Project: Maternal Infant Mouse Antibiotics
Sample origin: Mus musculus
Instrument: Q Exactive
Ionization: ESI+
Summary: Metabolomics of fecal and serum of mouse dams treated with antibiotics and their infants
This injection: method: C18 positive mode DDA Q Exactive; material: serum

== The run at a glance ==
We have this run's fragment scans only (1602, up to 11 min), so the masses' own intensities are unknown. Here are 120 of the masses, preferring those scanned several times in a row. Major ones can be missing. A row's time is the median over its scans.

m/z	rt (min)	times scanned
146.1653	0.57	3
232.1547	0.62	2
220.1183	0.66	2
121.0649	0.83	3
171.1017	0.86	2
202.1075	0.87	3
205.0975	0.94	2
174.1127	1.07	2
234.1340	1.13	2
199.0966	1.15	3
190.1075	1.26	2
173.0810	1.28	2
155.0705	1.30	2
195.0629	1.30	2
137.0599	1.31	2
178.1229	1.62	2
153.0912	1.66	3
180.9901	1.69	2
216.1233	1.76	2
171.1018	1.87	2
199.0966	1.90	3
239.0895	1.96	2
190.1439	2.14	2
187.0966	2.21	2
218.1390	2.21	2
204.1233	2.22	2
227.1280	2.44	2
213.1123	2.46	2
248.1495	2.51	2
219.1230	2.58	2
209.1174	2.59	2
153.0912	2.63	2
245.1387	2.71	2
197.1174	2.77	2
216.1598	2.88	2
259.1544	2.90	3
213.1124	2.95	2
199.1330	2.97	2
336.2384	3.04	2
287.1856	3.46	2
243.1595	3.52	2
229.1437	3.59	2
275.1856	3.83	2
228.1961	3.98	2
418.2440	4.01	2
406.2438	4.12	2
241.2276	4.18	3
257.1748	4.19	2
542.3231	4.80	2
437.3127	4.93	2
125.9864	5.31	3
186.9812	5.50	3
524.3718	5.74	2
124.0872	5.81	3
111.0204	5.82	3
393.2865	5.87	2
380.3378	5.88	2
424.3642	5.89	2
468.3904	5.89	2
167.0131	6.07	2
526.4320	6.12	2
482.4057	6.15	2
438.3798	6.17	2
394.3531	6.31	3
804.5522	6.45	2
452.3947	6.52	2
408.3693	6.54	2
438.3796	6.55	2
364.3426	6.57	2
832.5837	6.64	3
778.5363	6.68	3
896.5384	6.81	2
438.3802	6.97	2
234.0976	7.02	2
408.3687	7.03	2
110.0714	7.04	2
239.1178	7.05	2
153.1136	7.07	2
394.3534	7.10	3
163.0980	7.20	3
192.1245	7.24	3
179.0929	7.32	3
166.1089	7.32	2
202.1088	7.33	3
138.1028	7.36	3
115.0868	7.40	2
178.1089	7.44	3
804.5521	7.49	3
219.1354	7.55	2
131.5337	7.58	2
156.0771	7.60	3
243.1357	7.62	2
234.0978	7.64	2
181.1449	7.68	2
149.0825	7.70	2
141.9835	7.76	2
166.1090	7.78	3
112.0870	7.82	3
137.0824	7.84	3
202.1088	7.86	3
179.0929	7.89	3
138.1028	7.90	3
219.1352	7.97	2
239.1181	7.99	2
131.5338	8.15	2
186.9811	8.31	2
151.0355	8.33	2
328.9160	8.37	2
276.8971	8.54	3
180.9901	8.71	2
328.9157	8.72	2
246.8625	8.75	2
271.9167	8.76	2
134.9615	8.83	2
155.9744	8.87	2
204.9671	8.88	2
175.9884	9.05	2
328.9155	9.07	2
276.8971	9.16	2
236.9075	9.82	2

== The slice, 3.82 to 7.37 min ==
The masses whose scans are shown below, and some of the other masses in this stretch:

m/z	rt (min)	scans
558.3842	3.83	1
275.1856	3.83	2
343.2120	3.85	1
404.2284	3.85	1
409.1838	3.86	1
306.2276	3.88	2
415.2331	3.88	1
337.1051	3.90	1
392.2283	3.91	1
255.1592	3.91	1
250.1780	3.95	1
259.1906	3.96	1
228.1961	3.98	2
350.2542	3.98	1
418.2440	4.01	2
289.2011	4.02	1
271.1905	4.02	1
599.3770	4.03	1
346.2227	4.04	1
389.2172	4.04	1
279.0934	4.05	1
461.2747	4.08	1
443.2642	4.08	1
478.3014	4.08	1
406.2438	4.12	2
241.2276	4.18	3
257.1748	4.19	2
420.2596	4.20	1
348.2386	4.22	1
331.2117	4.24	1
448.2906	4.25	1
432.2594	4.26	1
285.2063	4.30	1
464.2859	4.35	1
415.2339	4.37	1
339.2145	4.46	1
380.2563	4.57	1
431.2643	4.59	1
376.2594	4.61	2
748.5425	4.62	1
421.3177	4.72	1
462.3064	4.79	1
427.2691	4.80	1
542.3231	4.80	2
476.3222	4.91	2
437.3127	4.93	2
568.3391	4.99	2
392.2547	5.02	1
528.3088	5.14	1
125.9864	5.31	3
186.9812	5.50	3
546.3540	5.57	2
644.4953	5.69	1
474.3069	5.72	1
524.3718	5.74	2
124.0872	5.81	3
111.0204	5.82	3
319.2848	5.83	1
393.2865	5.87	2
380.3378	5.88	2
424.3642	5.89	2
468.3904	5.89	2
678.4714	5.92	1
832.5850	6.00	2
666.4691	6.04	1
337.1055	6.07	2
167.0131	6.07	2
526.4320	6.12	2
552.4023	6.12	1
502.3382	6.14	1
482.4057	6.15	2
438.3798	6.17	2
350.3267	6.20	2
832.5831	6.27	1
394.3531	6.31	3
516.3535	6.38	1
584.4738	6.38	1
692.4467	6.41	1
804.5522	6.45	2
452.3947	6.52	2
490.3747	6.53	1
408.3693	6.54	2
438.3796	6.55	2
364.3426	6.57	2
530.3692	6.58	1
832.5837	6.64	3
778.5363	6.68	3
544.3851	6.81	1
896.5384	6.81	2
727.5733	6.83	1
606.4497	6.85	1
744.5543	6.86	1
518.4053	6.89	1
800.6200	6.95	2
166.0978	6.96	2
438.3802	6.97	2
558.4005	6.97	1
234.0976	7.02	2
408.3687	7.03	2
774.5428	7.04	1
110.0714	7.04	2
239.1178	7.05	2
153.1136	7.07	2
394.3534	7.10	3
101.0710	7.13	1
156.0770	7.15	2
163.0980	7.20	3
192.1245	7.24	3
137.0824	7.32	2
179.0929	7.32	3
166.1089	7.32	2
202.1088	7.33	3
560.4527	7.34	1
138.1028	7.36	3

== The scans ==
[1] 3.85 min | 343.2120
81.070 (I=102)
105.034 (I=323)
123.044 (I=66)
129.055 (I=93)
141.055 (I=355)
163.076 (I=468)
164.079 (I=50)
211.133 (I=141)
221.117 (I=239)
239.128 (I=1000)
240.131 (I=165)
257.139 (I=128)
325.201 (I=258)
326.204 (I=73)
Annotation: C18H31O6+; most likely C18H30O6 as [M+H]+. No structure assigned.
Peak formulas, by exact mass:
  m/z 81.070 C6H9+
  m/z 105.034 C7H5O+
  m/z 123.044 C7H7O2+
  m/z 129.055 C6H9O3+
  m/z 141.055 C7H9O3+
  m/z 163.076 C10H11O2+
  m/z 211.133 C12H19O3+
  m/z 239.128 C13H19O4+
  m/z 257.139 C13H21O5+ (loss of C5H10O)
  m/z 325.201 C18H29O5+ (loss of H2O)

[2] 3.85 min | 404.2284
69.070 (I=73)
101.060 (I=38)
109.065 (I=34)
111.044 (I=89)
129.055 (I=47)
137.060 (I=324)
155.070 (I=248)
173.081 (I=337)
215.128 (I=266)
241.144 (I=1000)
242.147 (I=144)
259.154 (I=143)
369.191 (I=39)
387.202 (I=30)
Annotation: C19H34NO8+; most likely C19H30O8 as [M+NH4]+. No structure assigned.
Peak formulas, by exact mass:
  m/z 69.070 C5H9+
  m/z 111.044 C6H7O2+
  m/z 129.055 C6H9O3+
  m/z 137.060 C8H9O2+
  m/z 155.070 C8H11O3+
  m/z 173.081 C8H13O4+
  m/z 215.128 C11H19O4+
  m/z 241.144 C13H21O4+
  m/z 259.154 C13H23O5+
Candidates for C19H30O8 [M+NH4]+, with the chance of each:
  CC1(C)COC(=O)CCCCC(=O)OCCOC(=O)CCCCC(=O)OC1 (0.13)
  something else (0.87)

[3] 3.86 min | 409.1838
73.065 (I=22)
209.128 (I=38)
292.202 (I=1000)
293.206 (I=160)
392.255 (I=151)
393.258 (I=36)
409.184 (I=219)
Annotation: Comes out with scan 2, and the two masses fit one molecule, C19H30O8, as [M+NH4]+ there and [M+Na]+ here. The ion is then C19H30NaO8+.

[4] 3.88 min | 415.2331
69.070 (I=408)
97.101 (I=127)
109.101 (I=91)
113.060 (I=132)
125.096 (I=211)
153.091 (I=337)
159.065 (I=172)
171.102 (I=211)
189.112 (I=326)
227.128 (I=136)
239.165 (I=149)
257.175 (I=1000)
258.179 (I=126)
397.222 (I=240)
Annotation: The ion is C21H35O8+.
Peak formulas, by exact mass:
  m/z 69.070 C5H9+
  m/z 97.101 C7H13+
  m/z 109.101 C8H13+
  m/z 113.060 C6H9O2+
  m/z 125.096 C8H13O+
  m/z 153.091 C9H13O2+
  m/z 159.065 C7H11O4+
  m/z 171.102 C9H15O3+
  m/z 189.112 C9H17O4+
  m/z 227.128 C12H19O4+
  m/z 239.165 C14H23O3+
  m/z 257.175 C14H25O4+
  m/z 397.222 C21H33O7+ (loss of H2O)

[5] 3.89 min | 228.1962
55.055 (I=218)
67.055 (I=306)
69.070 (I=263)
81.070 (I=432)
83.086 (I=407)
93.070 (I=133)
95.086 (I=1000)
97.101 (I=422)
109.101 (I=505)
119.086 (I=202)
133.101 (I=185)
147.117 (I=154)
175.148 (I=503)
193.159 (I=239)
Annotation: The ion is C13H26NO2+. Class: Fatty Acyls.
Peak formulas, by exact mass:
  m/z 55.055 C4H7+
  m/z 67.055 C5H7+
  m/z 69.070 C5H9+
  m/z 81.070 C6H9+
  m/z 83.086 C6H11+
  m/z 93.070 C7H9+
  m/z 95.086 C7H11+
  m/z 97.101 C7H13+
  m/z 109.101 C8H13+
  m/z 119.086 C9H11+
  m/z 133.101 C10H13+
  m/z 147.117 C11H15+
  m/z 175.148 C13H19+ (loss of 2 H2O + NH3)
  m/z 193.159 C13H21O+ (loss of H2O + NH3)

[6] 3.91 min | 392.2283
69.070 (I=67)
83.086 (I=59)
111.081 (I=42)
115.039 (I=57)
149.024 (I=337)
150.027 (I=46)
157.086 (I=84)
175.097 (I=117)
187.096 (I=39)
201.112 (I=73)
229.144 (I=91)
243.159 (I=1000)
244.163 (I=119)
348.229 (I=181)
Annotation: C18H34NO8+; most likely C18H30O8 as [M+NH4]+. No structure assigned.
Peak formulas, by exact mass:
  m/z 69.070 C5H9+
  m/z 83.086 C6H11+
  m/z 111.081 C7H11O+
  m/z 115.039 C5H7O3+
  m/z 149.024 C8H5O3+
  m/z 157.086 C8H13O3+
  m/z 175.097 C8H15O4+
  m/z 201.112 C10H17O4+
  m/z 229.144 C12H21O4+
  m/z 243.159 C13H23O4+

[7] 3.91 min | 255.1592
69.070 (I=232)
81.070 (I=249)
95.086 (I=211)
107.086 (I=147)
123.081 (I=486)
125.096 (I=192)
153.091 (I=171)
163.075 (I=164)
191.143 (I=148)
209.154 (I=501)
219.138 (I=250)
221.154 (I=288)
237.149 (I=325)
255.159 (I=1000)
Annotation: The ion is C14H23O4+.
Peak formulas, by exact mass:
  m/z 69.070 C5H9+
  m/z 81.070 C6H9+
  m/z 95.086 C7H11+
  m/z 107.086 C8H11+
  m/z 123.081 C8H11O+
  m/z 125.096 C8H13O+
  m/z 153.091 C9H13O2+
  m/z 191.143 C13H19O+ (loss of CH2O2 + H2O)
  m/z 209.154 C13H21O2+ (loss of CH2O2)
  m/z 219.138 C14H19O2+ (loss of 2 H2O)
  m/z 237.149 C14H21O3+ (loss of H2O)
  m/z 255.159 C14H23O4+ (precursor)

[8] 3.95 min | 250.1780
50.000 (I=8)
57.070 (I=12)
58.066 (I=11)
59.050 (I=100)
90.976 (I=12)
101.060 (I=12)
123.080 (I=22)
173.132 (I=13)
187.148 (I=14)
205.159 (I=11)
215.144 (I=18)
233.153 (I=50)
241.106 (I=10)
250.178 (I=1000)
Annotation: Tentatively 13-aminotridec-8-enoic acid, NCCCCC=CCCCCCCC(=O)O or a related isomer (C13H25NO2, [M+Na]+). Another ion of the same compound would help confirm this.
Peak formulas, by exact mass:
  m/z 50.000 CHNNa+
  m/z 57.070 C4H9+
  m/z 58.066 C3H8N+
  m/z 59.050 C3H7O+
  m/z 101.060 C5H9O2+
  m/z 123.080 C8H11O+
  m/z 173.132 C13H17+
  m/z 250.178 C13H25NNaO2+ (precursor)

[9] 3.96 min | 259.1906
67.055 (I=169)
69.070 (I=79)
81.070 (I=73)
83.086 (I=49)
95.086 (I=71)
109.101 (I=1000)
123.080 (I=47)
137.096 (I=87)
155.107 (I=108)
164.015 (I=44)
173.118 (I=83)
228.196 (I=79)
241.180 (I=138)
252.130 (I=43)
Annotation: C14H27O4+; most likely C14H26O4 as [M+H]+. No structure assigned.
Peak formulas, by exact mass:
  m/z 67.055 C5H7+
  m/z 69.070 C5H9+
  m/z 81.070 C6H9+
  m/z 83.086 C6H11+
  m/z 95.086 C7H11+
  m/z 109.101 C8H13+
  m/z 123.080 C8H11O+
  m/z 137.096 C9H13O+
  m/z 155.107 C9H15O2+
  m/z 173.118 C9H17O3+ (loss of C5H10O)
  m/z 241.180 C14H25O3+ (loss of H2O)

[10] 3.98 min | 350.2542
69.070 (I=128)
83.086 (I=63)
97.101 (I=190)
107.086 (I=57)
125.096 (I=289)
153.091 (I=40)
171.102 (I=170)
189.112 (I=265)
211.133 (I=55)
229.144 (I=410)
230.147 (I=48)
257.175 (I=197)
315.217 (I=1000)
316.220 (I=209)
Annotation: C17H36NO6+; most likely C17H32O6 as [M+NH4]+. No structure assigned. Class: Fatty Acyls.
Peak formulas, by exact mass:
  m/z 69.070 C5H9+
  m/z 83.086 C6H11+
  m/z 97.101 C7H13+
  m/z 107.086 C8H11+
  m/z 125.096 C8H13O+
  m/z 153.091 C9H13O2+
  m/z 171.102 C9H15O3+
  m/z 189.112 C9H17O4+
  m/z 257.175 C14H25O4+
  m/z 315.217 C17H31O5+ (loss of H2O + NH3)

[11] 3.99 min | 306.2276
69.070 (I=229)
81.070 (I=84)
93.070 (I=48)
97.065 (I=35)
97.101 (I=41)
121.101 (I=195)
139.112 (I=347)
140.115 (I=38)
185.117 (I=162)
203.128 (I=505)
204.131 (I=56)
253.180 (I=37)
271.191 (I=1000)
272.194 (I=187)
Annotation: C15H32NO5+; most likely C15H28O5 as [M+NH4]+. No structure assigned.
Peak formulas, by exact mass:
  m/z 69.070 C5H9+
  m/z 81.070 C6H9+
  m/z 93.070 C7H9+
  m/z 97.101 C7H13+
  m/z 121.101 C9H13+
  m/z 139.112 C9H15O+
  m/z 203.128 C10H19O4+
  m/z 271.191 C15H27O4+ (loss of H2O + NH3)
Candidates for C15H28O5 [M+NH4]+, with the chance of each:
  neopentyl glycol sebacate, CC(C)(CO)COC(=O)CCCCCCCCC(=O)O (0.44)
  something else (0.56)

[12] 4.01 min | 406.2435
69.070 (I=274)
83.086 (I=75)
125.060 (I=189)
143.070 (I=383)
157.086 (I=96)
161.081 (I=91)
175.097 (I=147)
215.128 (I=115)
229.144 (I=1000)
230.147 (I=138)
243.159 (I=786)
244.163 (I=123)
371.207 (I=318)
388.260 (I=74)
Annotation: C19H36NO8+; most likely C19H32O8 as [M+NH4]+. No structure assigned. Class: Carboxylic acids and derivatives.
Peak formulas, by exact mass:
  m/z 69.070 C5H9+
  m/z 83.086 C6H11+
  m/z 125.060 C7H9O2+
  m/z 143.070 C7H11O3+
  m/z 157.086 C8H13O3+
  m/z 161.081 C7H13O4+
  m/z 175.097 C8H15O4+
  m/z 215.128 C11H19O4+
  m/z 229.144 C12H21O4+
  m/z 243.159 C13H23O4+
  m/z 371.207 C19H31O7+ (loss of H2O + NH3)

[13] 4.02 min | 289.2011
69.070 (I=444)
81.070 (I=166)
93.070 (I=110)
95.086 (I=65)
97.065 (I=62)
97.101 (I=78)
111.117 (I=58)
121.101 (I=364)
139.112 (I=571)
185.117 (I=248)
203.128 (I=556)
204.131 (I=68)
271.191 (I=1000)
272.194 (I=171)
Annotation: [M+H]+ of C15H28O5; best candidate, uncertain: neopentyl glycol sebacate, CC(C)(CO)COC(=O)CCCCCCCCC(=O)O.
Peak formulas, by exact mass:
  m/z 69.070 C5H9+
  m/z 81.070 C6H9+
  m/z 93.070 C7H9+
  m/z 95.086 C7H11+
  m/z 97.065 C6H9O+
  m/z 97.101 C7H13+
  m/z 111.117 C8H15+
  m/z 121.101 C9H13+
  m/z 139.112 C9H15O+
  m/z 185.117 C10H17O3+
  m/z 203.128 C10H19O4+ (loss of C5H10O)
  m/z 271.191 C15H27O4+ (loss of H2O)
Candidates for C15H28O5 [M+H]+, with the chance of each:
  neopentyl glycol sebacate, CC(C)(CO)COC(=O)CCCCCCCCC(=O)O (0.51)
  10-(5-hydroxypentoxy)-10-oxodecanoic acid, O=C(O)CCCCCCCCC(=O)OCCCCCO (0.04)
  10-(4-hydroxypentoxy)-10-oxodecanoic acid, CC(O)CCCOC(=O)CCCCCCCCC(=O)O (0.04)
  something else (0.41)

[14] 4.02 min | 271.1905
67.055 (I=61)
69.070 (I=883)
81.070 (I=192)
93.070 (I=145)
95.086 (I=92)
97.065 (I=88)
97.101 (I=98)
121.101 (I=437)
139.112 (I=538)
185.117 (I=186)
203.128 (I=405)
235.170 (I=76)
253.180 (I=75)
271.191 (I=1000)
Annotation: Comes out with scan 13, and together they fit one molecule, C15H28O5, as [M+H]+ there and [M+H-H2O]+ here. That would make the ion C15H27O4+.
Peak formulas, by exact mass:
  m/z 67.055 C5H7+
  m/z 69.070 C5H9+
  m/z 81.070 C6H9+
  m/z 93.070 C7H9+
  m/z 95.086 C7H11+
  m/z 97.065 C6H9O+
  m/z 97.101 C7H13+
  m/z 121.101 C9H13+
  m/z 139.112 C9H15O+
  m/z 185.117 C10H17O3+ (loss of C5H10O)
  m/z 203.128 C10H19O4+ (loss of C5H8)
  m/z 235.170 C15H23O2+ (loss of 2 H2O)
  m/z 253.180 C15H25O3+ (loss of H2O)
  m/z 271.191 C15H27O4+ (precursor)

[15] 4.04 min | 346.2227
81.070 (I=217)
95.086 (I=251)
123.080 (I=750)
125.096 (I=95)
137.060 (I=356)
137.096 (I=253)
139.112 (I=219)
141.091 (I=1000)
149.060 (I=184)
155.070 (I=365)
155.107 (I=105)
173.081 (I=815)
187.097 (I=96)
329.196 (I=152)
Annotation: The ion is C17H32NO6+.
Peak formulas, by exact mass:
  m/z 81.070 C6H9+
  m/z 95.086 C7H11+
  m/z 123.080 C8H11O+
  m/z 125.096 C8H13O+
  m/z 137.060 C8H9O2+
  m/z 137.096 C9H13O+
  m/z 139.112 C9H15O+
  m/z 141.091 C8H13O2+
  m/z 149.060 C9H9O2+
  m/z 155.070 C8H11O3+
  m/z 155.107 C9H15O2+
  m/z 173.081 C8H13O4+
  m/z 187.097 C9H15O4+
  m/z 329.196 C17H29O6+ (loss of NH3)

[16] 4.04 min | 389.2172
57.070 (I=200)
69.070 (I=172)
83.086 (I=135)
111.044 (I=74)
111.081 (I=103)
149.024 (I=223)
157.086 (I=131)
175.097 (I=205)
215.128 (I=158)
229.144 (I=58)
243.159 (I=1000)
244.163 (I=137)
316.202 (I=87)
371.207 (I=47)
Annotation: Elutes with scan 12, and together they fit one molecule, C19H32O8, as [M+NH4]+ there and [M+H]+ here. So this ion is probably C19H33O8+.
Peak formulas, by exact mass:
  m/z 57.070 C4H9+
  m/z 69.070 C5H9+
  m/z 83.086 C6H11+
  m/z 111.044 C6H7O2+
  m/z 111.081 C7H11O+
  m/z 149.024 C8H5O3+
  m/z 157.086 C8H13O3+
  m/z 175.097 C8H15O4+
  m/z 215.128 C11H19O4+
  m/z 229.144 C12H21O4+
  m/z 243.159 C13H23O4+
  m/z 371.207 C19H31O7+ (loss of H2O)

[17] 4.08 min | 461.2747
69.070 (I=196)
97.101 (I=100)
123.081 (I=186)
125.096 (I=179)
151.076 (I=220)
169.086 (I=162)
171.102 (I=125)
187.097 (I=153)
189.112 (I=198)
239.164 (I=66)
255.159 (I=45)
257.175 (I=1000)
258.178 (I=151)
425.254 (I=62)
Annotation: C23H41O9+; most likely C23H40O9 as [M+H]+. No structure assigned.
Peak formulas, by exact mass:
  m/z 69.070 C5H9+
  m/z 97.101 C7H13+
  m/z 123.081 C8H11O+
  m/z 125.096 C8H13O+
  m/z 151.076 C9H11O2+
  m/z 169.086 C9H13O3+
  m/z 171.102 C9H15O3+
  m/z 187.097 C9H15O4+
  m/z 189.112 C9H17O4+
  m/z 239.164 C14H23O3+
  m/z 255.159 C14H23O4+
  m/z 257.175 C14H25O4+
  m/z 425.254 C23H37O7+ (loss of 2 H2O)

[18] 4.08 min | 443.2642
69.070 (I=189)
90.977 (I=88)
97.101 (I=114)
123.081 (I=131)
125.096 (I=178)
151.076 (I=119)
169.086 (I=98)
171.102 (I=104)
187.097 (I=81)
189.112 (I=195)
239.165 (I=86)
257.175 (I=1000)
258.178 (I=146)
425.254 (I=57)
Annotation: Appears at about the same time as scan 17, and together they fit one molecule, C23H40O9, as [M+H]+ there and [M+H-H2O]+ here. That would make the ion C23H39O8+.
Peak formulas, by exact mass:
  m/z 69.070 C5H9+
  m/z 97.101 C7H13+
  m/z 123.081 C8H11O+
  m/z 125.096 C8H13O+
  m/z 151.076 C9H11O2+
  m/z 169.086 C9H13O3+
  m/z 171.102 C9H15O3+
  m/z 187.097 C9H15O4+
  m/z 189.112 C9H17O4+
  m/z 239.165 C14H23O3+
  m/z 257.175 C14H25O4+
  m/z 425.254 C23H37O7+ (loss of H2O)

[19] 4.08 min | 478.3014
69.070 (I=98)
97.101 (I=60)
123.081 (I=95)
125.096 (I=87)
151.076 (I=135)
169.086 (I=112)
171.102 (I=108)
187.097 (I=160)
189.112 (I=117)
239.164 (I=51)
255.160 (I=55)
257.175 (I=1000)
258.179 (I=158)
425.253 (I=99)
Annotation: Appears at about the same time as scan 17, and together they fit one molecule, C23H40O9, as [M+H]+ there and [M+NH4]+ here. The ion is then C23H44NO9+.
Peak formulas, by exact mass:
  m/z 69.070 C5H9+
  m/z 97.101 C7H13+
  m/z 123.081 C8H11O+
  m/z 125.096 C8H13O+
  m/z 151.076 C9H11O2+
  m/z 169.086 C9H13O3+
  m/z 171.102 C9H15O3+
  m/z 187.097 C9H15O4+
  m/z 189.112 C9H17O4+
  m/z 239.164 C14H23O3+
  m/z 255.160 C14H23O4+
  m/z 257.175 C14H25O4+
  m/z 425.253 C23H37O7+ (loss of 2 H2O + NH3)

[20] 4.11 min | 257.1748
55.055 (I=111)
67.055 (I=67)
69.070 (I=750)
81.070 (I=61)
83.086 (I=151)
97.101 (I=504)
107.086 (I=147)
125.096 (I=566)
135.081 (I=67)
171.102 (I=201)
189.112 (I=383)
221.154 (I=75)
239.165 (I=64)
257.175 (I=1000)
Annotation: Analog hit: Azelaic acid | O=C(O)CCCCCCCC(=O)O | [M+H]+ | delta +68.0626 | +C5H8. Likely C14H24O4, observed as [M+H]+. The link is tentative.
Peak formulas, by exact mass:
  m/z 55.055 C4H7+
  m/z 67.055 C5H7+
  m/z 69.070 C5H9+
  m/z 81.070 C6H9+
  m/z 83.086 C6H11+
  m/z 97.101 C7H13+
  m/z 107.086 C8H11+
  m/z 125.096 C8H13O+
  m/z 135.081 C9H11O+
  m/z 171.102 C9H15O3+ (loss of C5H10O)
  m/z 189.112 C9H17O4+ (loss of C5H8)
  m/z 221.154 C14H21O2+ (loss of 2 H2O)
  m/z 239.165 C14H23O3+ (loss of H2O)
  m/z 257.175 C14H25O4+ (precursor)

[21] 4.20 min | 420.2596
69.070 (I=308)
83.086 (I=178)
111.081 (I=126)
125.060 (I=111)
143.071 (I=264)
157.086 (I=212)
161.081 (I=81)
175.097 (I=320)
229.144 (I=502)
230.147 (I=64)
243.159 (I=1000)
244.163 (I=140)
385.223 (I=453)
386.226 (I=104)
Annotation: C20H38NO8+; most likely C20H34O8 as [M+NH4]+. No structure assigned.
Peak formulas, by exact mass:
  m/z 69.070 C5H9+
  m/z 83.086 C6H11+
  m/z 111.081 C7H11O+
  m/z 125.060 C7H9O2+
  m/z 143.071 C7H11O3+
  m/z 157.086 C8H13O3+
  m/z 161.081 C7H13O4+
  m/z 175.097 C8H15O4+
  m/z 229.144 C12H21O4+
  m/z 243.159 C13H23O4+
  m/z 385.223 C20H33O7+ (loss of H2O + NH3)

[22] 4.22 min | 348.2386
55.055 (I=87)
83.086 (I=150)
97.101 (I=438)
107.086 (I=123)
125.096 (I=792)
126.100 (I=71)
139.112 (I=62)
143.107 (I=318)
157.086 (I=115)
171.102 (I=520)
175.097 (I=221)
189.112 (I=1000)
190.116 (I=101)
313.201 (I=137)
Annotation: C17H34NO6+; most likely C17H30O6 as [M+NH4]+. No structure assigned. Class: Fatty Acyls.
Peak formulas, by exact mass:
  m/z 55.055 C4H7+
  m/z 83.086 C6H11+
  m/z 97.101 C7H13+
  m/z 107.086 C8H11+
  m/z 125.096 C8H13O+
  m/z 139.112 C9H15O+
  m/z 143.107 C8H15O2+
  m/z 157.086 C8H13O3+
  m/z 171.102 C9H15O3+
  m/z 175.097 C8H15O4+
  m/z 189.112 C9H17O4+
  m/z 313.201 C17H29O5+ (loss of H2O + NH3)

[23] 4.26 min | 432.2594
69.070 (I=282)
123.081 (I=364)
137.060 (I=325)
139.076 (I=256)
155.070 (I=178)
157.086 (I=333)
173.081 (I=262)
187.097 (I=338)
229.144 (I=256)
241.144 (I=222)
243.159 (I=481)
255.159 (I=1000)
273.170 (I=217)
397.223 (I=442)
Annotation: C21H38NO8+; most likely C21H34O8 as [M+NH4]+. No structure assigned.
Peak formulas, by exact mass:
  m/z 69.070 C5H9+
  m/z 123.081 C8H11O+
  m/z 137.060 C8H9O2+
  m/z 139.076 C8H11O2+
  m/z 155.070 C8H11O3+
  m/z 157.086 C8H13O3+
  m/z 173.081 C8H13O4+
  m/z 187.097 C9H15O4+
  m/z 229.144 C12H21O4+
  m/z 241.144 C13H21O4+
  m/z 243.159 C13H23O4+
  m/z 255.159 C14H23O4+
  m/z 273.170 C14H25O5+
  m/z 397.223 C21H33O7+ (loss of H2O + NH3)

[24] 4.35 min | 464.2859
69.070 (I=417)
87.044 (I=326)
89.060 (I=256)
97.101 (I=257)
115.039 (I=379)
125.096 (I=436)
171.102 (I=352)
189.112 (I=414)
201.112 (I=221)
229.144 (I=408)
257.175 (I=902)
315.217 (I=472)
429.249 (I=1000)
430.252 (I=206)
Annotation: C22H42NO9+; most likely C22H38O9 as [M+NH4]+. No structure assigned.
Peak formulas, by exact mass:
  m/z 69.070 C5H9+
  m/z 87.044 C4H7O2+
  m/z 89.060 C4H9O2+
  m/z 97.101 C7H13+
  m/z 115.039 C5H7O3+
  m/z 125.096 C8H13O+
  m/z 171.102 C9H15O3+
  m/z 189.112 C9H17O4+
  m/z 201.112 C10H17O4+
  m/z 229.144 C12H21O4+
  m/z 257.175 C14H25O4+
  m/z 315.217 C17H31O5+
  m/z 429.249 C22H37O8+ (loss of H2O + NH3)

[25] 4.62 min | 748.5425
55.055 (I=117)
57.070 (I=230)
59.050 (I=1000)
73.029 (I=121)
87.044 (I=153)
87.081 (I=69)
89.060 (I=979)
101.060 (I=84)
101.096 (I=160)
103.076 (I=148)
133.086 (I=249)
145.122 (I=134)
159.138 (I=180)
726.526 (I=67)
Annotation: C36H78NO14+; most likely C36H74O14 as [M+NH4]+. No structure assigned. Class: Organooxygen compounds.
Peak formulas, by exact mass:
  m/z 55.055 C4H7+
  m/z 57.070 C4H9+
  m/z 59.050 C3H7O+
  m/z 73.029 C3H5O2+
  m/z 87.044 C4H7O2+
  m/z 87.081 C5H11O+
  m/z 89.060 C4H9O2+
  m/z 101.060 C5H9O2+
  m/z 101.096 C6H13O+
  m/z 103.076 C5H11O2+
  m/z 133.086 C6H13O3+
  m/z 145.122 C8H17O2+
  m/z 159.138 C9H19O2+

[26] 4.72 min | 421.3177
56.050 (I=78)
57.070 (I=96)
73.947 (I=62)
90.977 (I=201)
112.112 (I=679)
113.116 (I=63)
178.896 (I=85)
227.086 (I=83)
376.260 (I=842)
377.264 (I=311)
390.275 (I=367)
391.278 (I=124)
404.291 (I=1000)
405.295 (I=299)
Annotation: The ion is C23H41N4O3+.
Peak formulas, by exact mass:
  m/z 56.050 C3H6N+
  m/z 57.070 C4H9+
  m/z 112.112 C7H14N+
  m/z 227.086 C18H11+
  m/z 376.260 C21H34N3O3+ (loss of C2H7N)
  m/z 390.275 C22H36N3O3+ (loss of CH5N)
  m/z 404.291 C23H38N3O3+ (loss of NH3)

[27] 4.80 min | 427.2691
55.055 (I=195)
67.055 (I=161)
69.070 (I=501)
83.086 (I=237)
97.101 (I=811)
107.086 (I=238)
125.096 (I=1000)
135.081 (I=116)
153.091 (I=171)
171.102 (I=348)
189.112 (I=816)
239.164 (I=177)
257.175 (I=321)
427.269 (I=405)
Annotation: Ion formula probably C23H39O7+.
Peak formulas, by exact mass:
  m/z 55.055 C4H7+
  m/z 67.055 C5H7+
  m/z 69.070 C5H9+
  m/z 83.086 C6H11+
  m/z 97.101 C7H13+
  m/z 107.086 C8H11+
  m/z 125.096 C8H13O+
  m/z 135.081 C9H11O+
  m/z 153.091 C9H13O2+
  m/z 171.102 C9H15O3+
  m/z 189.112 C9H17O4+
  m/z 239.164 C14H23O3+
  m/z 257.175 C14H25O4+
  m/z 427.269 C23H39O7+ (precursor)

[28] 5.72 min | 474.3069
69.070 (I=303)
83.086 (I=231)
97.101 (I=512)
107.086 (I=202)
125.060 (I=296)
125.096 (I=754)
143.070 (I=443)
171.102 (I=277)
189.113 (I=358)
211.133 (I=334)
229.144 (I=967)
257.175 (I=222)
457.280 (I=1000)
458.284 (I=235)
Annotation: The ion is C24H44NO8+.
Peak formulas, by exact mass:
  m/z 69.070 C5H9+
  m/z 83.086 C6H11+
  m/z 97.101 C7H13+
  m/z 107.086 C8H11+
  m/z 125.060 C7H9O2+
  m/z 125.096 C8H13O+
  m/z 143.070 C7H11O3+
  m/z 171.102 C9H15O3+
  m/z 189.113 C9H17O4+
  m/z 211.133 C12H19O3+
  m/z 229.144 C12H21O4+
  m/z 257.175 C14H25O4+
  m/z 457.280 C24H41O8+ (loss of NH3)

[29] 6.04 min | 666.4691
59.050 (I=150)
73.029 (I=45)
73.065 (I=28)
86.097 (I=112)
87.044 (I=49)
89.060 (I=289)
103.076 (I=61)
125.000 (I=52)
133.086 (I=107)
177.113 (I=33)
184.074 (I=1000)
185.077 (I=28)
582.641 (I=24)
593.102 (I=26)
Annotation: The ion is C34H69NO9P+. Class: Glycerophospholipids.
Peak formulas, by exact mass:
  m/z 59.050 C3H7O+
  m/z 73.029 C3H5O2+
  m/z 86.097 C5H12N+
  m/z 87.044 C4H7O2+
  m/z 103.076 C5H11O2+
  m/z 125.000 C2H6O4P+
  m/z 184.074 C5H15NO4P+

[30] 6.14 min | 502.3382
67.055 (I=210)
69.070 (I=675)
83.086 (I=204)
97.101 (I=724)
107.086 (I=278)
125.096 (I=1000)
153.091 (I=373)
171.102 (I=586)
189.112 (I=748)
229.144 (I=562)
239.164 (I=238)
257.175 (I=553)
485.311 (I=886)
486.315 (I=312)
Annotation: C26H48NO8+; most likely C26H44O8 as [M+NH4]+. No structure assigned.
Peak formulas, by exact mass:
  m/z 67.055 C5H7+
  m/z 69.070 C5H9+
  m/z 83.086 C6H11+
  m/z 97.101 C7H13+
  m/z 107.086 C8H11+
  m/z 125.096 C8H13O+
  m/z 153.091 C9H13O2+
  m/z 171.102 C9H15O3+
  m/z 189.112 C9H17O4+
  m/z 229.144 C12H21O4+
  m/z 239.164 C14H23O3+
  m/z 257.175 C14H25O4+
  m/z 485.311 C26H45O8+ (loss of NH3)

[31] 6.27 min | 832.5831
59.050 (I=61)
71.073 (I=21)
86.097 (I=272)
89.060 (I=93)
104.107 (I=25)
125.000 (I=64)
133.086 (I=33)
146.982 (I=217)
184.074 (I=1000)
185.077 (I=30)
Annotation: C48H83NO8P+; most likely C48H82NO8P as [M+H]+. No structure assigned.
Peak formulas, by exact mass:
  m/z 59.050 C3H7O+
  m/z 86.097 C5H12N+
  m/z 125.000 C2H6O4P+
  m/z 184.074 C5H15NO4P+

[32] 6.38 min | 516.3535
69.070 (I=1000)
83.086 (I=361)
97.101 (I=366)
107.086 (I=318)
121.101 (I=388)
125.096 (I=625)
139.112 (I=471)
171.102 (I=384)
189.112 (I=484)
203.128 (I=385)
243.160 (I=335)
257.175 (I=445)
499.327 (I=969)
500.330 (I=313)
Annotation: Ion formula probably C27H50NO8+.
Peak formulas, by exact mass:
  m/z 69.070 C5H9+
  m/z 83.086 C6H11+
  m/z 97.101 C7H13+
  m/z 107.086 C8H11+
  m/z 121.101 C9H13+
  m/z 125.096 C8H13O+
  m/z 139.112 C9H15O+
  m/z 171.102 C9H15O3+
  m/z 189.112 C9H17O4+
  m/z 203.128 C10H19O4+
  m/z 243.160 C13H23O4+
  m/z 257.175 C14H25O4+
  m/z 499.327 C27H47O8+ (loss of NH3)

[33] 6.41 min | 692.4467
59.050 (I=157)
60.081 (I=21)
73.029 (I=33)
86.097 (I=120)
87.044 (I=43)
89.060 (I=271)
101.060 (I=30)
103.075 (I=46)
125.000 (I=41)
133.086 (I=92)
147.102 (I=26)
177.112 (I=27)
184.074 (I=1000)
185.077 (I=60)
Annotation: Candidate ion formulas, none certain: C35H63N3NaO9+, score 0.53. Top candidate: [M+Na]+ of C35H63N3O9. If C35H63N3NaO9+: fragments: 103.075 C5H11O2+, 87.044 C4H7O2+, 86.097 C5H12N+, 59.050 C3H7O+.

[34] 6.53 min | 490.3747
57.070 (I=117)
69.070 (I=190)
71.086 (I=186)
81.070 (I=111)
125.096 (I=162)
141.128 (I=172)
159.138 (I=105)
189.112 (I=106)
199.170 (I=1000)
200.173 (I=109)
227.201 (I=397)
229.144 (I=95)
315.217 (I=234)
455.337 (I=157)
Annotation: C26H52NO7+; most likely C26H48O7 as [M+NH4]+. No structure assigned. Class: Fatty Acyls.
Peak formulas, by exact mass:
  m/z 57.070 C4H9+
  m/z 69.070 C5H9+
  m/z 71.086 C5H11+
  m/z 81.070 C6H9+
  m/z 125.096 C8H13O+
  m/z 141.128 C9H17O+
  m/z 159.138 C9H19O2+
  m/z 189.112 C9H17O4+
  m/z 199.170 C12H23O2+
  m/z 227.201 C14H27O2+
  m/z 229.144 C12H21O4+
  m/z 315.217 C17H31O5+
  m/z 455.337 C26H47O6+ (loss of H2O + NH3)

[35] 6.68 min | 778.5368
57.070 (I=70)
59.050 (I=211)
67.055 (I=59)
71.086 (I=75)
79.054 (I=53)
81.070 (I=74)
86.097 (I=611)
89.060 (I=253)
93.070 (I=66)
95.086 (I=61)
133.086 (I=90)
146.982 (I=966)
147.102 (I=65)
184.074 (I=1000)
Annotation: The ion is C42H78NNaO8P+. Class: Glycerophospholipids. Another ion of the same compound would help confirm this.
Peak formulas, by exact mass:
  m/z 57.070 C4H9+
  m/z 59.050 C3H7O+
  m/z 67.055 C5H7+
  m/z 71.086 C5H11+
  m/z 79.054 C6H7+
  m/z 81.070 C6H9+
  m/z 86.097 C5H12N+
  m/z 93.070 C7H9+
  m/z 95.086 C7H11+
  m/z 146.982 C2H5NaO4P+
  m/z 147.102 C7H15O3+

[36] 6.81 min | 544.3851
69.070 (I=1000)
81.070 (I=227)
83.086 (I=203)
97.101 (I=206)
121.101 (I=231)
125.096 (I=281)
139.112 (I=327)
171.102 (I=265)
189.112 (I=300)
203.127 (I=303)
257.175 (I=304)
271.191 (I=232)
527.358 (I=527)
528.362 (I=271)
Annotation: The ion is C29H54NO8+.
Peak formulas, by exact mass:
  m/z 69.070 C5H9+
  m/z 81.070 C6H9+
  m/z 83.086 C6H11+
  m/z 97.101 C7H13+
  m/z 121.101 C9H13+
  m/z 125.096 C8H13O+
  m/z 139.112 C9H15O+
  m/z 171.102 C9H15O3+
  m/z 189.112 C9H17O4+
  m/z 203.127 C10H19O4+
  m/z 257.175 C14H25O4+
  m/z 271.191 C15H27O4+
  m/z 527.358 C29H51O8+ (loss of NH3)

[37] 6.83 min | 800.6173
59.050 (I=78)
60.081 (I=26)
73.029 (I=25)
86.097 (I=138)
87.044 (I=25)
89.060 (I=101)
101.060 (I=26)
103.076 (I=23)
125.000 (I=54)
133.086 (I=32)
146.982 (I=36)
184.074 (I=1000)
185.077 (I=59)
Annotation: C45H87NO8P+; most likely C45H86NO8P as [M+H]+. No structure assigned.
Peak formulas, by exact mass:
  m/z 59.050 C3H7O+
  m/z 86.097 C5H12N+
  m/z 125.000 C2H6O4P+
  m/z 184.074 C5H15NO4P+

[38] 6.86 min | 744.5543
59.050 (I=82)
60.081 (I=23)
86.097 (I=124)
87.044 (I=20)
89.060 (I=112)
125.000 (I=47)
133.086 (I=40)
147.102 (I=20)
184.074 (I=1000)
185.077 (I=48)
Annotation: The ion is C41H79NO8P+. Class: Glycerophospholipids.
Peak formulas, by exact mass:
  m/z 59.050 C3H7O+
  m/z 86.097 C5H12N+
  m/z 125.000 C2H6O4P+
  m/z 184.074 C5H15NO4P+

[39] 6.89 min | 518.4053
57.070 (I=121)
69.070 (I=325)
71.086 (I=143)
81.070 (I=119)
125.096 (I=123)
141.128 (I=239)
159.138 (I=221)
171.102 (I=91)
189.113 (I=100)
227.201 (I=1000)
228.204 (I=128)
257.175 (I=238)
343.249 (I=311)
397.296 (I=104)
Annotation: C28H56NO7+; most likely C28H52O7 as [M+NH4]+. No structure assigned.
Peak formulas, by exact mass:
  m/z 57.070 C4H9+
  m/z 69.070 C5H9+
  m/z 71.086 C5H11+
  m/z 81.070 C6H9+
  m/z 125.096 C8H13O+
  m/z 141.128 C9H17O+
  m/z 159.138 C9H19O2+
  m/z 171.102 C9H15O3+
  m/z 189.113 C9H17O4+
  m/z 227.201 C14H27O2+
  m/z 257.175 C14H25O4+
  m/z 343.249 C19H35O5+
Candidates for C28H52O7 [M+NH4]+, with the chance of each:
  CCCCCCCCC(=O)OCC(C)(C)COC(=O)CCCCCCCC(=O)OCC(C)(C)CO (in silico) (0.15)
  something else (0.85)

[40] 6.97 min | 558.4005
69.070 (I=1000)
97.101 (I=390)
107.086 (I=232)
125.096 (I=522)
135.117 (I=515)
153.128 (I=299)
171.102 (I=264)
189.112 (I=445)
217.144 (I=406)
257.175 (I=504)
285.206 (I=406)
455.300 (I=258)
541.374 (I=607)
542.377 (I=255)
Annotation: C30H56NO8+; most likely C30H52O8 as [M+NH4]+. No structure assigned.
Peak formulas, by exact mass:
  m/z 69.070 C5H9+
  m/z 97.101 C7H13+
  m/z 107.086 C8H11+
  m/z 125.096 C8H13O+
  m/z 135.117 C10H15+
  m/z 153.128 C10H17O+
  m/z 171.102 C9H15O3+
  m/z 189.112 C9H17O4+
  m/z 217.144 C11H21O4+
  m/z 257.175 C14H25O4+
  m/z 285.206 C16H29O4+
  m/z 455.300 C25H43O7+
  m/z 541.374 C30H53O8+ (loss of NH3)

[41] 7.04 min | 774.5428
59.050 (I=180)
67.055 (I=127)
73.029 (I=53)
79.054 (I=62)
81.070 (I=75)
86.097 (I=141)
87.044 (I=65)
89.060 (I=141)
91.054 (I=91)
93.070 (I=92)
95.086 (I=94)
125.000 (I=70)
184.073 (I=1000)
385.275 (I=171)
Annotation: The ion is C45H77NO7P+. Class: Glycerophospholipids.
Peak formulas, by exact mass:
  m/z 59.050 C3H7O+
  m/z 67.055 C5H7+
  m/z 73.029 C3H5O2+
  m/z 79.054 C6H7+
  m/z 81.070 C6H9+
  m/z 86.097 C5H12N+
  m/z 87.044 C4H7O2+
  m/z 91.054 C7H7+
  m/z 93.070 C7H9+
  m/z 95.086 C7H11+
  m/z 125.000 C2H6O4P+
  m/z 184.073 C5H15NO4P+
  m/z 385.275 C25H37O3+

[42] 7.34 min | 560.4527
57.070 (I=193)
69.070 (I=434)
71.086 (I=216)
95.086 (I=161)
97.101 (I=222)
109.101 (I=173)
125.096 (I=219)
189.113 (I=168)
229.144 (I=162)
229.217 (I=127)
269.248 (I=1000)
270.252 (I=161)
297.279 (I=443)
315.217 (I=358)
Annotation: C31H62NO7+; most likely C31H58O7 as [M+NH4]+. No structure assigned.
Peak formulas, by exact mass:
  m/z 57.070 C4H9+
  m/z 69.070 C5H9+
  m/z 71.086 C5H11+
  m/z 95.086 C7H11+
  m/z 97.101 C7H13+
  m/z 109.101 C8H13+
  m/z 125.096 C8H13O+
  m/z 189.113 C9H17O4+
  m/z 229.144 C12H21O4+
  m/z 229.217 C14H29O2+
  m/z 269.248 C17H33O2+
  m/z 297.279 C19H37O2+
  m/z 315.217 C17H31O5+

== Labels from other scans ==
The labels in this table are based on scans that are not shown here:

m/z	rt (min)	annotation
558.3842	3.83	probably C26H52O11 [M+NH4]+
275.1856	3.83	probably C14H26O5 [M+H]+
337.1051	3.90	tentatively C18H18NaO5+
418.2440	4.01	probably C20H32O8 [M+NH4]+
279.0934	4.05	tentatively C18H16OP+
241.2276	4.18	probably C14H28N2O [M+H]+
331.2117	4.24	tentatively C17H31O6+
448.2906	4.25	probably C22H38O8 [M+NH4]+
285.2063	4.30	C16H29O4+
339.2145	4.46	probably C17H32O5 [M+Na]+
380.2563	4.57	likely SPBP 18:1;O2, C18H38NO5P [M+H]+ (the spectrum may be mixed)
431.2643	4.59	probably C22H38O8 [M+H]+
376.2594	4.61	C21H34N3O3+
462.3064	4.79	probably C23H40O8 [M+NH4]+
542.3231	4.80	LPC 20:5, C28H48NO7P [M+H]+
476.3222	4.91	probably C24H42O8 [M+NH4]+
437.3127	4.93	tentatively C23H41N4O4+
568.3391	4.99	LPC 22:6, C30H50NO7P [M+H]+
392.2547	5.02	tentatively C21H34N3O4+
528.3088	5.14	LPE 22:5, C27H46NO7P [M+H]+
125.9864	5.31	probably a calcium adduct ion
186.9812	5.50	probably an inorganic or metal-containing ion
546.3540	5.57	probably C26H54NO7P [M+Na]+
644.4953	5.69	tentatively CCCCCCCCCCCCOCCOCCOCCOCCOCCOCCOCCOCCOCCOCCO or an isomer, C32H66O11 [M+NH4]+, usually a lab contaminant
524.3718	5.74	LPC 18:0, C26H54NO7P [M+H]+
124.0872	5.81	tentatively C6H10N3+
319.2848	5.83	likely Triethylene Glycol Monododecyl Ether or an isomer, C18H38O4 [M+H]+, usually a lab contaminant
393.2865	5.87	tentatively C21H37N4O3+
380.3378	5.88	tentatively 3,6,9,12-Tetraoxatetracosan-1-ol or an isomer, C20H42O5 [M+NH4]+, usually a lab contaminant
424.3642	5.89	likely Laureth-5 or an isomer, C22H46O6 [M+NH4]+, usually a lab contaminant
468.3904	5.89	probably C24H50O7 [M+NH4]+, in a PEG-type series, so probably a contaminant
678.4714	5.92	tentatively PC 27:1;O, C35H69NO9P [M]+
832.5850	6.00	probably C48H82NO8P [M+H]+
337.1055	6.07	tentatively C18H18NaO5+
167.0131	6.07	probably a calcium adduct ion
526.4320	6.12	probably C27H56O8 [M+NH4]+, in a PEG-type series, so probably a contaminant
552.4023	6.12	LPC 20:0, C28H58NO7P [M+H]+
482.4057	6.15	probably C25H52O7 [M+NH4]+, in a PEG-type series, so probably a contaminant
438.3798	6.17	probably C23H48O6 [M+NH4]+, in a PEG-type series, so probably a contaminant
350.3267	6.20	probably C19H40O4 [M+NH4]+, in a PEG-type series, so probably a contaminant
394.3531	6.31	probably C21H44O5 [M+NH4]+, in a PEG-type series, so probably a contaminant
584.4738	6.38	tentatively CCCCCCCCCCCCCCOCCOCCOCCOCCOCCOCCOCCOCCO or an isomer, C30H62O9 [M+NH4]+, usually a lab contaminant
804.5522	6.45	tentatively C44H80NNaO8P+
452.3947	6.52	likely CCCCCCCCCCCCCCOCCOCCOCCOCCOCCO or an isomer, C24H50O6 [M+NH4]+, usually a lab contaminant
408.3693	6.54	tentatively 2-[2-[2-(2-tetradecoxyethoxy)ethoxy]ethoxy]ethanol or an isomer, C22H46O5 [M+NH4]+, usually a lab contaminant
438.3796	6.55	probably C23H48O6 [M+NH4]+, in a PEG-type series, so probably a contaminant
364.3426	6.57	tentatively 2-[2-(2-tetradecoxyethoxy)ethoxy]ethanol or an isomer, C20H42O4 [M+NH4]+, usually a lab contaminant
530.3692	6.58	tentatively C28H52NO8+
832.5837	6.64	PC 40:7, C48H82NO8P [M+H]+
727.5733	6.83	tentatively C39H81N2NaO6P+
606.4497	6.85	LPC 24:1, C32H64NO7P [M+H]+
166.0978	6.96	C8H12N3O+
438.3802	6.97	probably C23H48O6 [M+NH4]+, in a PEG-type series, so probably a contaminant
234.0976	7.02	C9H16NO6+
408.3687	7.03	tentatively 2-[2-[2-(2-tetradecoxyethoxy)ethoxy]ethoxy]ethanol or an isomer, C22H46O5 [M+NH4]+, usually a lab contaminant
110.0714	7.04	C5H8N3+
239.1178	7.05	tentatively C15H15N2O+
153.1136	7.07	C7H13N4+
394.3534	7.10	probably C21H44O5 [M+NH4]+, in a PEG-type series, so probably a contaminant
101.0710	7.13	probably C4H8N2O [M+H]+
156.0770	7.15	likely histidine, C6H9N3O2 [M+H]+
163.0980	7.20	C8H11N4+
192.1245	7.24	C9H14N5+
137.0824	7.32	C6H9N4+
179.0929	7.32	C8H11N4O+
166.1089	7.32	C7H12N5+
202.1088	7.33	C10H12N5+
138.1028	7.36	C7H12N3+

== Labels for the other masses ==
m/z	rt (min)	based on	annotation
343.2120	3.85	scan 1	probably C18H30O6 [M+H]+
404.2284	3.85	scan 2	probably C19H30O8 [M+NH4]+
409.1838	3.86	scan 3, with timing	probably [M+Na]+ of the molecule that gives 404.2284 (C19H30O8)
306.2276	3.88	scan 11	probably C15H28O5 [M+NH4]+
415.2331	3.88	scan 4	C21H35O8+
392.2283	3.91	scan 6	probably C18H30O8 [M+NH4]+
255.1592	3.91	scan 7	C14H23O4+
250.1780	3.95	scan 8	tentatively 13-aminotridec-8-enoic acid or an isomer, C13H25NO2 [M+Na]+
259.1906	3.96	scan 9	probably C14H26O4 [M+H]+
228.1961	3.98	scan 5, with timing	probably [M+H]+ of the molecule that gives 250.1780 (tentatively 13-aminotridec-8-enoic acid or an isomer)
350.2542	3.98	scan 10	probably C17H32O6 [M+NH4]+
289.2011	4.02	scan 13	tentatively neopentyl glycol sebacate, C15H28O5 [M+H]+, usually a lab contaminant
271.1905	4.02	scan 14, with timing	probably [M+H-H2O]+ of the molecule that gives 289.2011 (tentatively neopentyl glycol sebacate), usually a lab contaminant
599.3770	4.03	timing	probably [2M+Na]+ of the molecule that gives 289.2011 (tentatively neopentyl glycol sebacate), usually a lab contaminant
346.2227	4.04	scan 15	C17H32NO6+
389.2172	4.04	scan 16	probably C19H32O8 [M+H]+
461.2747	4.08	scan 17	probably C23H40O9 [M+H]+
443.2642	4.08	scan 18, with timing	probably [M+H-H2O]+ of the molecule that gives 461.2747 (C23H40O9)
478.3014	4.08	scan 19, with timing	probably [M+NH4]+ of the molecule that gives 461.2747 (C23H40O9)
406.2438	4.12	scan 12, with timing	probably [M+NH4]+ of the molecule that gives 389.2172 (C19H32O8)
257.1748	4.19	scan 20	probably C14H24O4 [M+H]+
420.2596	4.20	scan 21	probably C20H34O8 [M+NH4]+
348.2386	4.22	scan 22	probably C17H30O6 [M+NH4]+
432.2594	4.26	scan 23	probably C21H34O8 [M+NH4]+
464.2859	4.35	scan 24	probably C22H38O9 [M+NH4]+
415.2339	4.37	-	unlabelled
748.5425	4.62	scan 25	probably C36H74O14 [M+NH4]+
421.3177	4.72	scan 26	C23H41N4O3+
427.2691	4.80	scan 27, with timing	probably [M+H-H2O]+ of the molecule that gives 462.3064 (C23H40O8)
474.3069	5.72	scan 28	C24H44NO8+
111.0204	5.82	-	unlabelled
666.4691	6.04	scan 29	C34H69NO9P+
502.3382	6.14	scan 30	probably C26H44O8 [M+NH4]+
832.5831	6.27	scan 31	probably C48H82NO8P [M+H]+
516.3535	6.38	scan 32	tentatively C27H50NO8+
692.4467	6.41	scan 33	unlabelled
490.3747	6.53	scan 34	probably C26H48O7 [M+NH4]+
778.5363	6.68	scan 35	probably C42H78NNaO8P+
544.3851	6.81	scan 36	C29H54NO8+
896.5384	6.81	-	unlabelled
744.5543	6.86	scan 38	C41H79NO8P+
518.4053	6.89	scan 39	probably C28H52O7 [M+NH4]+
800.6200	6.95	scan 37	probably C45H86NO8P [M+H]+
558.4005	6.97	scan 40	probably C30H52O8 [M+NH4]+
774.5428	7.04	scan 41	C45H77NO7P+
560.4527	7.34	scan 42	probably C31H58O7 [M+NH4]+

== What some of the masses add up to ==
- At 3.85 min, 2 masses probably come from one molecule, C19H30O8: 404.2284 [M+NH4]+ and 409.1838 [M+Na]+.
- At 3.95 min, 2 masses probably come from one molecule, tentatively 13-aminotridec-8-enoic acid or an isomer (C13H25NO2): 250.1780 [M+Na]+ and 228.1961 [M+H]+.
- At 4.02 min, 3 masses probably come from one molecule, tentatively neopentyl glycol sebacate (C15H28O5), usually a lab contaminant: 289.2011 [M+H]+, 271.1905 [M+H-H2O]+ and 599.3770 [2M+Na]+.
- At 4.04 min, 2 masses probably come from one molecule, C19H32O8: 389.2172 [M+H]+ and 406.2438 [M+NH4]+.
- At 4.08 min, 3 masses probably come from one molecule, C23H40O9: 461.2747 [M+H]+, 478.3014 [M+NH4]+ and 443.2642 [M+H-H2O]+.
- At 4.79 min, 2 masses probably come from one molecule, C23H40O8: 462.3064 [M+NH4]+ and 427.2691 [M+H-H2O]+.